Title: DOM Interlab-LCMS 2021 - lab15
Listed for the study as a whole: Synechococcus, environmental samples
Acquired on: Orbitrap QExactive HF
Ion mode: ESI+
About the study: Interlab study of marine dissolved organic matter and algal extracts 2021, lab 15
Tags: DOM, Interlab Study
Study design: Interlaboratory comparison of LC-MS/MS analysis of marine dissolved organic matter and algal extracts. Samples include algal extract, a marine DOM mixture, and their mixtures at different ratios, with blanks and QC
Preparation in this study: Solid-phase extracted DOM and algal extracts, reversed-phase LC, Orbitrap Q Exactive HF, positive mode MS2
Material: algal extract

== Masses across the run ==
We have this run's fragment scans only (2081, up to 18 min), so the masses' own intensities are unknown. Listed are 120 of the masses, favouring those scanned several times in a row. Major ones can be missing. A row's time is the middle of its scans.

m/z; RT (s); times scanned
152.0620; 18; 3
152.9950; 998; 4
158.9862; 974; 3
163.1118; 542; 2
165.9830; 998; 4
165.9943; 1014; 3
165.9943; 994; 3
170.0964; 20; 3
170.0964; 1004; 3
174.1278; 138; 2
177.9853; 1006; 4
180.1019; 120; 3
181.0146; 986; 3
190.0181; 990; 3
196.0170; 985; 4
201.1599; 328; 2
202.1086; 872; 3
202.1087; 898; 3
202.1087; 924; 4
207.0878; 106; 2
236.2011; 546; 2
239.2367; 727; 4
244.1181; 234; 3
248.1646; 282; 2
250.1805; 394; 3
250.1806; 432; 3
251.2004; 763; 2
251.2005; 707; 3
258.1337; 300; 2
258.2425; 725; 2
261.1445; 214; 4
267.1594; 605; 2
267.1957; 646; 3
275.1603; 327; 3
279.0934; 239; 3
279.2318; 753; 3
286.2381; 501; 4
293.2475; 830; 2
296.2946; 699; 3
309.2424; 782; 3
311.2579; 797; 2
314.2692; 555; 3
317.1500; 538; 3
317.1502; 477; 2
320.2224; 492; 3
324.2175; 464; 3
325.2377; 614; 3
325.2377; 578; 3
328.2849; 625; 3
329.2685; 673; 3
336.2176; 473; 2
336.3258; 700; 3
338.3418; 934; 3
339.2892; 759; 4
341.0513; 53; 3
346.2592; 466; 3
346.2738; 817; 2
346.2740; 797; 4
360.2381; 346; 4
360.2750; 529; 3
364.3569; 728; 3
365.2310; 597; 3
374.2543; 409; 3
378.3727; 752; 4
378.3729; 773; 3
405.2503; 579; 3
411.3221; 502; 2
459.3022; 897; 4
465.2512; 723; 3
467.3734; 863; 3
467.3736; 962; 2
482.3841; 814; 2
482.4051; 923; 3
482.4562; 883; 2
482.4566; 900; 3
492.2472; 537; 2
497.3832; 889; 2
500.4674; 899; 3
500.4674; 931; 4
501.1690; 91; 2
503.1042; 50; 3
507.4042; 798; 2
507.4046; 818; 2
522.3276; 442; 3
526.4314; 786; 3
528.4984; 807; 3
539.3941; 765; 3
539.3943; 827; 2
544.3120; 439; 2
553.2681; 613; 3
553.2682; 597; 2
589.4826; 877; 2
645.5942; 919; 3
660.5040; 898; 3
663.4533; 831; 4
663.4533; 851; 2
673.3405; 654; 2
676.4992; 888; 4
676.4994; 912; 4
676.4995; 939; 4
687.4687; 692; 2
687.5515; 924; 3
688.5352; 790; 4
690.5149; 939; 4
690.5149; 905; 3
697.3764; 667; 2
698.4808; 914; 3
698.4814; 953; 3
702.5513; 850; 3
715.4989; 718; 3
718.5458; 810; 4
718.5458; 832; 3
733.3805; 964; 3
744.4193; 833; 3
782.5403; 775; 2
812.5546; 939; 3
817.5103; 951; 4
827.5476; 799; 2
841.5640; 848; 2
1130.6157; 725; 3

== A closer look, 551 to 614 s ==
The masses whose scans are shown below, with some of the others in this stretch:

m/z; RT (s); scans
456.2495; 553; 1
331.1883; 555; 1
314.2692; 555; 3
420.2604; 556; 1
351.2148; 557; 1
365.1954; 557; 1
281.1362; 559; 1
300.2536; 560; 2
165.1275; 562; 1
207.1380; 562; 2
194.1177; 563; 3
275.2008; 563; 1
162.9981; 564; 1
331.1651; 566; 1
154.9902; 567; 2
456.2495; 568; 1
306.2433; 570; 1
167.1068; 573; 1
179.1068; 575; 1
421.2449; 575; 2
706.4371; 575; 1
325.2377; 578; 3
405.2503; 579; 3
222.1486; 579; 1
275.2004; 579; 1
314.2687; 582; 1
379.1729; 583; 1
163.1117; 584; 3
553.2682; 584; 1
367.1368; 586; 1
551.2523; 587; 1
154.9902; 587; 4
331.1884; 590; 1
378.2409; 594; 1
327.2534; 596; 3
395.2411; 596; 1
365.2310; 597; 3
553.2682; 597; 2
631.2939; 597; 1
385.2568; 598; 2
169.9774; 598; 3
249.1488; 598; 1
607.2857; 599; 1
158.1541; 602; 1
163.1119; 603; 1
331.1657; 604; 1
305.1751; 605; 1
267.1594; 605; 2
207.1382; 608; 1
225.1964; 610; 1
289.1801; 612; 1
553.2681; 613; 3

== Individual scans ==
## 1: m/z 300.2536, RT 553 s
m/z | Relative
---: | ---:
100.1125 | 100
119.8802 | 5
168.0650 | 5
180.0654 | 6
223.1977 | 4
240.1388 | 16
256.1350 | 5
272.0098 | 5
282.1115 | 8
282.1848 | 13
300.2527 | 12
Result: Tentative composition C17H34NO3+. A better scan would help confirm this. Confidence 0.81.
Fragment ions:
- 300.2527 = precursor
- 100.1125 = C6H14N+

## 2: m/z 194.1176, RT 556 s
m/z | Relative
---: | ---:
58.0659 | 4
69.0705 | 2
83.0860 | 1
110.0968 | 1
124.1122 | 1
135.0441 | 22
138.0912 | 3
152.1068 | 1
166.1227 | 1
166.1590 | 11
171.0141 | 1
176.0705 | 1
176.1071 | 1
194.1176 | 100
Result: Composition C11H16NO2+; not identified further. Confidence 0.95.
Ranked candidates for C11H16NO2 [M]+:
- (3-carboxyphenyl)methyl-trimethylazanium, C[N+](C)(C)Cc1cccc(C(=O)O)c1 0.09
- (4-carboxyphenyl)methyl-trimethylazanium, C[N+](C)(C)Cc1ccc(C(=O)O)cc1 0.04
- not listed 0.87
Fragment ions:
- 194.1176 = precursor
- 152.1068 = C9H14NO+ (C2H2O lost)
- 138.0912 = C8H12NO+ (C3H4O lost)
- 135.0441 = C8H7O2+ (C3H9N lost)
- 124.1122 = C8H14N+ (C3H2O2 lost)
- 110.0968 = C7H12N+ (C4H4O2 lost)
- 69.0705 = C5H9+
- 58.0659 = C3H8N+

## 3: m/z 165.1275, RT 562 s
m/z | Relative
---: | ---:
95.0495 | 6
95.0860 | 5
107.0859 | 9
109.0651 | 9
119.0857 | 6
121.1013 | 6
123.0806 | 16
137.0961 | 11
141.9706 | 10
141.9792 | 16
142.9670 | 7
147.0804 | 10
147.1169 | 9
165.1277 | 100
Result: Composition C11H17O+; not identified further. Confidence 1.00.
Fragment ions:
- 165.1277 = precursor
- 147.1169 = C11H15+ (H2O lost)
- 137.0961 = C9H13O+ (C2H4 lost)
- 123.0806 = C8H11O+ (C3H6 lost)
- 121.1013 = C9H13+ (C2H4O lost)
- 119.0857 = C9H11+ (C2H6O lost)
- 109.0651 = C7H9O+ (C4H8 lost)
- 107.0859 = C8H11+ (C3H6O lost)
- 95.0860 = C7H11+ (C4H6O lost)
- 95.0495 = C6H7O+ (C5H10 lost)

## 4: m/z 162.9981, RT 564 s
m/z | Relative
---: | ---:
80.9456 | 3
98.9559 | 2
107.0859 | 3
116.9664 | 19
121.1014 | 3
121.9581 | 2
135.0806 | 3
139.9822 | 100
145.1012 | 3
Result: Reads as inorganic or metal-containing ion. Confidence 0.80.

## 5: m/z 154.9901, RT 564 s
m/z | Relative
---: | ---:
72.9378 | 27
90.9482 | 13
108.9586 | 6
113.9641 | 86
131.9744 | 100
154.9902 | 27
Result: Reads as inorganic or metal-containing ion. Confidence 0.80.

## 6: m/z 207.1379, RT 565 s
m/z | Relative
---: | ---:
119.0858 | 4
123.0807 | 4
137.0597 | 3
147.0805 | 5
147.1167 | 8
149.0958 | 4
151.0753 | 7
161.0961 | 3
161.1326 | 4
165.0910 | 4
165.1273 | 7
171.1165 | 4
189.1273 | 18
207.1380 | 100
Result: Composition C13H19O2+; not identified further. Confidence 1.00.
Fragment ions:
- 207.1380 = precursor
- 189.1273 = C13H17O+ (H2O lost)
- 171.1165 = C13H15+ (2 H2O lost)
- 165.1273 = C11H17O+ (C2H2O lost)
- 165.0910 = C10H13O2+ (C3H6 lost)
- 161.1326 = C12H17+ (CH2O2 lost)
- 161.0961 = C11H13O+ (C2H6O lost)
- 151.0753 = C9H11O2+ (C4H8 lost)
- 149.0958 = C10H13O+ (C3H6O lost)
- 147.1167 = C11H15+ (C2H4O2 lost)
- 147.0805 = C10H11O+ (C3H8O lost)
- 137.0597 = C8H9O2+ (C5H10 lost)
- 123.0807 = C8H11O+ (C5H8O lost)
- 119.0858 = C9H11+ (C4H8O2 lost)

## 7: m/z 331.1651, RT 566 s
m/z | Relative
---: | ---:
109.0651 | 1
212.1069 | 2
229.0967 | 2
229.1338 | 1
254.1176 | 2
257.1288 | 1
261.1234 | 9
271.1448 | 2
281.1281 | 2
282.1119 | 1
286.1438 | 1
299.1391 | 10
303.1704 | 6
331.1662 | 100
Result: Likely formula C18H22N2O4 ([M+H]+, ion C18H23N2O4+). Confidence 0.75.
Ranked candidates for C18H22N2O4 [M+H]+:
- CCC1=C(C)C(=Cc2[nH]c(C=O)c(CCC(=O)OC)c2C)NC1=O 0.06
- CCC1=C(C)C(=O)NC1=Cc1[nH]c(C=O)c(CCC(=O)OC)c1C 0.05
- not listed 0.89
Fragment ions:
- 331.1662 = precursor
- 303.1704 = C17H23N2O3+ (CO lost)
- 299.1391 = C17H19N2O3+ (CH4O lost)
- 286.1438 = C17H20NO3+ (CH3NO lost)
- 281.1281 = C17H17N2O2+
- 271.1448 = C16H19N2O2+ (C2H4O2 lost)
- 261.1234 = C14H17N2O3+ (C4H6O lost)
- 257.1288 = C15H17N2O2+ (C3H6O2 lost)
- 254.1176 = C16H16NO2+ (C2H7NO2 lost)
- 229.1338 = C14H17N2O+
- 229.0967 = C13H13N2O2+
- 212.1069 = C14H14NO+
- 109.0651 = C7H9O+

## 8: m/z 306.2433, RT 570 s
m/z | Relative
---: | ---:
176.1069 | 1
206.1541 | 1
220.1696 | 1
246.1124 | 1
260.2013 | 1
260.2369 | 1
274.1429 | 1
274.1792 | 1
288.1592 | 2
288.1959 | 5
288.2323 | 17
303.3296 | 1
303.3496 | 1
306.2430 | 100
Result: Tentative composition C19H32NO2+. Confidence 0.81.
Fragment ions:
- 306.2430 = precursor
- 288.2323 = C19H30NO+ (H2O lost)
- 260.2013 = C17H26NO+ (C2H6O lost)
- 220.1696 = C14H22NO+ (C5H10O lost)
- 206.1541 = C13H20NO+
- 176.1069 = C11H14NO+

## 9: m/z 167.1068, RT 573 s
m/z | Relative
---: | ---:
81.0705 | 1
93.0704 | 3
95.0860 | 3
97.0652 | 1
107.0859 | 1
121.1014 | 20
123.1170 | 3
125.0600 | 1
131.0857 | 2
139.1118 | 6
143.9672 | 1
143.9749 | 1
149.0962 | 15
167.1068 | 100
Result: Likely formula C10H14O2 ([M+H]+, ion C10H15O2+). Confidence 0.93.
Fragment ions:
- 167.1068 = precursor
- 149.0962 = C10H13O+ (H2O lost)
- 139.1118 = C9H15O+ (CO lost)
- 131.0857 = C10H11+ (2 H2O lost)
- 125.0600 = C7H9O2+ (C3H6 lost)
- 123.1170 = C9H15+ (CO2 lost)
- 121.1014 = C9H13+ (CH2O2 lost)
- 107.0859 = C8H11+ (C2H4O2 lost)
- 97.0652 = C6H9O+ (C4H6O lost)
- 95.0860 = C7H11+ (C3H4O2 lost)
- 93.0704 = C7H9+ (C3H6O2 lost)
- 81.0705 = C6H9+ (C4H6O2 lost)

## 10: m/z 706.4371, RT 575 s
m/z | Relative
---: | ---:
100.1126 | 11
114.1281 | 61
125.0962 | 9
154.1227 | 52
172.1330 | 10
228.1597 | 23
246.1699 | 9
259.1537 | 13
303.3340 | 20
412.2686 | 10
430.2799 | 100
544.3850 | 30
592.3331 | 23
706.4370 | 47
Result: Precursor loses C6H10O5 to 544.3850. Ranked ion formulas (unconfirmed): C35H64NO13+ 0.61. Under C35H64NO13+: fragment formulas: 592.3331 C28H50NO12+, 544.3850 C29H54NO8+, 430.2799 C22H40NO7+, 259.1537 C13H23O5+, 246.1699 C12H24NO4+, 228.1597 C12H22NO3+, 172.1330 C9H18NO2+, 154.1227 C9H16NO+, 125.0962 C8H13O+.

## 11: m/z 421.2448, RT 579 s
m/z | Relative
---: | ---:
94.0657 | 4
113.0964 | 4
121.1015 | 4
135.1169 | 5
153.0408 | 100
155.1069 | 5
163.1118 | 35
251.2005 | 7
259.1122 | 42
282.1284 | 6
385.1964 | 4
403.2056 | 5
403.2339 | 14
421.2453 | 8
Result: Likely formula C21H32N4O5 ([M+H]+, ion C21H33N4O5+). A better scan would help confirm this. Confidence 0.77.
Fragment ions:
- 421.2453 = precursor
- 403.2339 = C21H31N4O4+ (H2O lost)
- 259.1122 = C19H15O+
- 251.2005 = C16H27O2+
- 163.1118 = C11H15O+
- 155.1069 = C9H15O2+
- 153.0408 = C5H5N4O2+
- 135.1169 = C10H15+

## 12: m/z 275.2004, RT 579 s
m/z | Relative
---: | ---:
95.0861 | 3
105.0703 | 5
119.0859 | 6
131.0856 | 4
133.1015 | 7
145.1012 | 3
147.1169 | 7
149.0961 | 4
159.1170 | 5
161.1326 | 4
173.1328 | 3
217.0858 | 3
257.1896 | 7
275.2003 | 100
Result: Composition C18H27O2+; not identified further. Confidence 1.00.
Fragment ions:
- 275.2003 = precursor
- 257.1896 = C18H25O+ (H2O lost)
- 173.1328 = C13H17+
- 161.1326 = C12H17+
- 159.1170 = C12H15+
- 149.0961 = C10H13O+
- 147.1169 = C11H15+
- 145.1012 = C11H13+
- 133.1015 = C10H13+
- 131.0856 = C10H11+
- 119.0859 = C9H11+
- 105.0703 = C8H9+
- 95.0861 = C7H11+

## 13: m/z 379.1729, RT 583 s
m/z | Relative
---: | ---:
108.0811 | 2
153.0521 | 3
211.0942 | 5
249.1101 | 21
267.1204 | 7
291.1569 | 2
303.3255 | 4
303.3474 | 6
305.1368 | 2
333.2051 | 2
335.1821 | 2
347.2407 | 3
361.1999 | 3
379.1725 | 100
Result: Tentative composition C18H28NaO7+. Confidence 0.77.
Fragment ions:
- 379.1725 = precursor
- 305.1368 = C15H22NaO5+ (C3H6O2 lost)
- 291.1569 = C15H24NaO4+ (C3H4O3 lost)
- 267.1204 = C12H20NaO5+
- 249.1101 = C12H18NaO4+
- 211.0942 = C9H16NaO4+
- 153.0521 = C6H10NaO3+

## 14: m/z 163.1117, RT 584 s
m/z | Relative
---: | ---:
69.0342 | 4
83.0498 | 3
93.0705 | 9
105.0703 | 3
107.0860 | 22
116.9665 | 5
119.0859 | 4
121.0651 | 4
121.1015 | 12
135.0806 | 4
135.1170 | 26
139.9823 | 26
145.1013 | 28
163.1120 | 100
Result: Composition C11H15O+; not identified further. Confidence 1.00.
Fragment ions:
- 163.1120 = precursor
- 145.1013 = C11H13+ (H2O lost)
- 135.1170 = C10H15+ (CO lost)
- 135.0806 = C9H11O+ (C2H4 lost)
- 121.1015 = C9H13+ (C2H2O lost)
- 121.0651 = C8H9O+ (C3H6 lost)
- 119.0859 = C9H11+ (C2H4O lost)
- 107.0860 = C8H11+ (C3H4O lost)
- 105.0703 = C8H9+ (C3H6O lost)
- 93.0705 = C7H9+ (C4H6O lost)
- 83.0498 = C5H7O+ (C6H8 lost)
- 69.0342 = C4H5O+ (C7H10 lost)

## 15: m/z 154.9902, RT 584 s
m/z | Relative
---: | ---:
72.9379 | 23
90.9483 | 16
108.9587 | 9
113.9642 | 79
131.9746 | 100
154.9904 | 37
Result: Reads as inorganic or metal-containing ion. Confidence 0.80.

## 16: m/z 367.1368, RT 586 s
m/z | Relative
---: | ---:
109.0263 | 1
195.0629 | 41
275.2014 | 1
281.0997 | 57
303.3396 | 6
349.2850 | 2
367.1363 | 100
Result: Composition C16H24NaO8+; not identified further. Confidence 0.97.
Fragment ions:
- 367.1363 = precursor
- 281.0997 = C12H18NaO6+ (C4H6O2 lost)
- 195.0629 = C8H12NaO4+

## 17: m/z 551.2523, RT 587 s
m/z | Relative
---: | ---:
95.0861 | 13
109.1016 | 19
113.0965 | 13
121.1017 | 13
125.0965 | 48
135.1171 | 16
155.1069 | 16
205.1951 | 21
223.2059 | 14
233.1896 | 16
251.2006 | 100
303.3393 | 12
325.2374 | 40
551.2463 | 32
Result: Small ions: 155.1069 C9H15O2+, 135.1171 C10H15+, 125.0965 C8H13O+, 121.1017 C9H13+, 113.0965 C7H13O+, 109.1016 C8H13+, 95.0861 C7H11+.

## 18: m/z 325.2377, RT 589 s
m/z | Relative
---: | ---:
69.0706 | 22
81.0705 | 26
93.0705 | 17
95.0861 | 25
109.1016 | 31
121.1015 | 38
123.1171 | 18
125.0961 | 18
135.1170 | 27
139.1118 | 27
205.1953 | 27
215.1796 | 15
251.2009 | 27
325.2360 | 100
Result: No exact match. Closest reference: MG 18:3 ([M+H]+ 353.2686), shifted by -28.0313 (-C2H4). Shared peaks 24, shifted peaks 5. So [M+H]+ of C19H32O4. The scaffold is a hypothesis.
Fragment ions:
- 325.2360 = precursor
- 215.1796 = C16H23+
- 205.1953 = C15H25+
- 135.1170 = C10H15+
- 123.1171 = C9H15+
- 121.1015 = C9H13+
- 109.1016 = C8H13+
- 95.0861 = C7H11+
- 93.0705 = C7H9+
- 81.0705 = C6H9+
- 69.0706 = C5H9+

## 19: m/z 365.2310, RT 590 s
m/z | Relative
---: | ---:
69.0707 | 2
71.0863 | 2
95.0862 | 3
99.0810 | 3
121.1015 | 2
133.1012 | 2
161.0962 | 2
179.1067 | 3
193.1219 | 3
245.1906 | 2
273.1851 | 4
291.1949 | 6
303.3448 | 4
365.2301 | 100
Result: Small ions: 133.1012 C10H13+, 121.1015 C9H13+, 99.0810 C6H11O+, 95.0862 C7H11+.

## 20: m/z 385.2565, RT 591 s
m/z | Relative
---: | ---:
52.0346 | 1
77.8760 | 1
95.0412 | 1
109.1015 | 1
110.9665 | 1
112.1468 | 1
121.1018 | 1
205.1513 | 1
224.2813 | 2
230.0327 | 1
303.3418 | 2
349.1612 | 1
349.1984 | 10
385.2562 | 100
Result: Small ions: 121.1018 C9H13+, 109.1015 C8H13+.

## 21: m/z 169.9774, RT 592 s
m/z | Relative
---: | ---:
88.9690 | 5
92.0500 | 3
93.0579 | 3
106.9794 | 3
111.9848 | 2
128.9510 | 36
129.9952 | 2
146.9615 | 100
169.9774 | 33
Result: Reads as inorganic or metal-containing ion. Confidence 0.80.

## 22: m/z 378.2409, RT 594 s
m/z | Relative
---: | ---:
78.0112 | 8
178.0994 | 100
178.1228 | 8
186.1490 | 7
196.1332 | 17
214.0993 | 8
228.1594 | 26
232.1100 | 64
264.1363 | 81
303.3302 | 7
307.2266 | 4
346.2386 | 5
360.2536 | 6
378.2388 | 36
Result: Ranked ion formulas (unconfirmed): C18H37NO5P+ 0.38.

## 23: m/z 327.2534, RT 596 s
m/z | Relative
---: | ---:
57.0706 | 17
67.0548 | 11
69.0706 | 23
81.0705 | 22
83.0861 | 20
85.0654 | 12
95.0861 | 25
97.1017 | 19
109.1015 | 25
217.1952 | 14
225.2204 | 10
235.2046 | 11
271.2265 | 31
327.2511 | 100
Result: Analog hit: MG 18:1 | [M+H]+ | delta -30.0470 | -C2H6. 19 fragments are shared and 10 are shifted. Ion C19H35O4+, neutral C19H34O4. Treat the relationship as a lead only.
Fragment ions:
- 327.2511 = precursor
- 217.1952 = C16H25+
- 109.1015 = C8H13+
- 97.1017 = C7H13+
- 95.0861 = C7H11+
- 85.0654 = C5H9O+
- 83.0861 = C6H11+
- 81.0705 = C6H9+
- 69.0706 = C5H9+
- 67.0548 = C5H7+
- 57.0706 = C4H9+

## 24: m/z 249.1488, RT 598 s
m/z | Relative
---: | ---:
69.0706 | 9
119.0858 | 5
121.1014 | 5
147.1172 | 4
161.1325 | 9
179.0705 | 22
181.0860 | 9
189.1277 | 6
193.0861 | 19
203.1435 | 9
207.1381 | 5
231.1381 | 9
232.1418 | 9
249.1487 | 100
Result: Composition C15H21O3+; not identified further. Confidence 1.00.
Fragment ions:
- 249.1487 = precursor
- 231.1381 = C15H19O2+ (H2O lost)
- 207.1381 = C13H19O2+ (C2H2O lost)
- 203.1435 = C14H19O+ (CH2O2 lost)
- 193.0861 = C11H13O3+ (C4H8 lost)
- 189.1277 = C13H17O+ (C2H4O2 lost)
- 181.0860 = C10H13O3+ (C5H8 lost)
- 179.0705 = C10H11O3+ (C5H10 lost)
- 161.1325 = C12H17+ (C3H4O3 lost)
- 147.1172 = C11H15+
- 121.1014 = C9H13+
- 119.0858 = C9H11+
- 69.0706 = C5H9+

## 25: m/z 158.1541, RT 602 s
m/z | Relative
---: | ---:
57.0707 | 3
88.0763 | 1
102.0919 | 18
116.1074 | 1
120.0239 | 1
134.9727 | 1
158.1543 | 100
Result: Likely formula C9H19NO ([M+H]+, ion C9H20NO+). Confidence 0.97.
Fragment ions:
- 158.1543 = precursor
- 102.0919 = C5H12NO+ (C4H8 lost)
- 88.0763 = C4H10NO+ (C5H10 lost)
- 57.0707 = C4H9+

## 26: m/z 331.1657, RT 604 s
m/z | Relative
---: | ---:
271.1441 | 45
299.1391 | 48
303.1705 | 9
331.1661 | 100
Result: Likely formula C18H22N2O4 ([M+H]+, ion C18H23N2O4+). Confidence 0.90.
Ranked candidates for C18H22N2O4 [M+H]+:
- CCC1=C(C)C(=O)NC1=Cc1[nH]c(C=O)c(CCC(=O)OC)c1C 0.06
- CCC1=C(C)C(=Cc2[nH]c(C=O)c(CCC(=O)OC)c2C)NC1=O 0.04
- not listed 0.90
Fragment ions:
- 331.1661 = precursor
- 303.1705 = C17H23N2O3+ (CO lost)
- 299.1391 = C17H19N2O3+ (CH4O lost)
- 271.1441 = C16H19N2O2+ (C2H4O2 lost)

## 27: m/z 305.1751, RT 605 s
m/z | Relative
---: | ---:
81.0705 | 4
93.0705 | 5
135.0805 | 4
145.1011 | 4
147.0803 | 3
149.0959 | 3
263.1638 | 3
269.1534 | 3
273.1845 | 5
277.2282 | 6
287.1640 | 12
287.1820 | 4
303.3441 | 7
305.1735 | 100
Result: Precursor loses 2 H2O to 269.1534. Small ions: 149.0959 C10H13O+, 147.0803 C10H11O+, 145.1011 C11H13+, 135.0805 C9H11O+, 93.0705 C7H9+, 81.0705 C6H9+.

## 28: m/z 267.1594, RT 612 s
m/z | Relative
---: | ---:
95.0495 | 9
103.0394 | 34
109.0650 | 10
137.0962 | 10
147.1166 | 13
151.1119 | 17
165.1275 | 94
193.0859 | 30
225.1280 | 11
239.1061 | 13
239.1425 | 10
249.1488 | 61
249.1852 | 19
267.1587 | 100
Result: Composition C15H23O4+; not identified further. Confidence 0.99.
Fragment ions:
- 267.1587 = precursor
- 249.1488 = C15H21O3+ (H2O lost)
- 193.0859 = C11H13O3+ (C4H10O lost)
- 165.1275 = C11H17O+
- 151.1119 = C10H15O+
- 147.1166 = C11H15+
- 137.0962 = C9H13O+
- 109.0650 = C7H9O+
- 103.0394 = C4H7O3+
- 95.0495 = C6H7O+

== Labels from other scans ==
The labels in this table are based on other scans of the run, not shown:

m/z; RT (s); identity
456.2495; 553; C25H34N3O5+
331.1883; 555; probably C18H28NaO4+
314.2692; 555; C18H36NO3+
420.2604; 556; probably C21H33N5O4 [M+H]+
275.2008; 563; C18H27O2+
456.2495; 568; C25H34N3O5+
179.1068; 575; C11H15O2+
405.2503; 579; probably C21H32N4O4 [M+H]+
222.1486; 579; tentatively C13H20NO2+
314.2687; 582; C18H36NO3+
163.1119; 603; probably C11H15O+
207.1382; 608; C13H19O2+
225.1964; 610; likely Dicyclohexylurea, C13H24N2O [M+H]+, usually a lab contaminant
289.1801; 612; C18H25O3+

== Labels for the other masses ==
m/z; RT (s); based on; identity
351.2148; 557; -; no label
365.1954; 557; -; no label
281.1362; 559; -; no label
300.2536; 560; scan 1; tentatively C17H34NO3+
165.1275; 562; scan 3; C11H17O+
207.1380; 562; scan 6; C13H19O2+
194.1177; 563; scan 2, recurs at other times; C11H16NO2+ (perhaps background, or a peak's tail)
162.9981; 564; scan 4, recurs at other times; probably an inorganic or metal-containing ion (perhaps background, or a peak's tail)
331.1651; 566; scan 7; probably C18H22N2O4 [M+H]+
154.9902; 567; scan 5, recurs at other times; probably an inorganic or metal-containing ion (perhaps background, or a peak's tail)
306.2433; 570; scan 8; tentatively C19H32NO2+
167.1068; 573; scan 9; probably C10H14O2 [M+H]+
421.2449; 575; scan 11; probably C21H32N4O5 [M+H]+
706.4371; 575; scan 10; no label
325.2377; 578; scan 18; probably C19H32O4 [M+H]+
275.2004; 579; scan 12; C18H27O2+
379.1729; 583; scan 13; tentatively C18H28NaO7+
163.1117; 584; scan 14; C11H15O+
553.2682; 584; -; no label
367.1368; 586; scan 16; C16H24NaO8+
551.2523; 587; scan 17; no label
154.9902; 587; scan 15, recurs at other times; probably an inorganic or metal-containing ion (perhaps background, or a peak's tail)
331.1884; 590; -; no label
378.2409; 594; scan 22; no label
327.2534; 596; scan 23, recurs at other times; probably C19H34O4 [M+H]+ (perhaps background, or a peak's tail)
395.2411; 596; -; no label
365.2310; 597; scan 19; no label
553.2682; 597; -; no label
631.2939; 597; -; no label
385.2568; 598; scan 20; no label
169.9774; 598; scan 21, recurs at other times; probably an inorganic or metal-containing ion (perhaps background, or a peak's tail)
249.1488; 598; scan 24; C15H21O3+
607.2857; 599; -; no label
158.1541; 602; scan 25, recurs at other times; probably C9H19NO [M+H]+ (perhaps background, or a peak's tail)
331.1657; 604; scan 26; probably C18H22N2O4 [M+H]+
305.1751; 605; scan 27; no label
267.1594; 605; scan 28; C15H23O4+
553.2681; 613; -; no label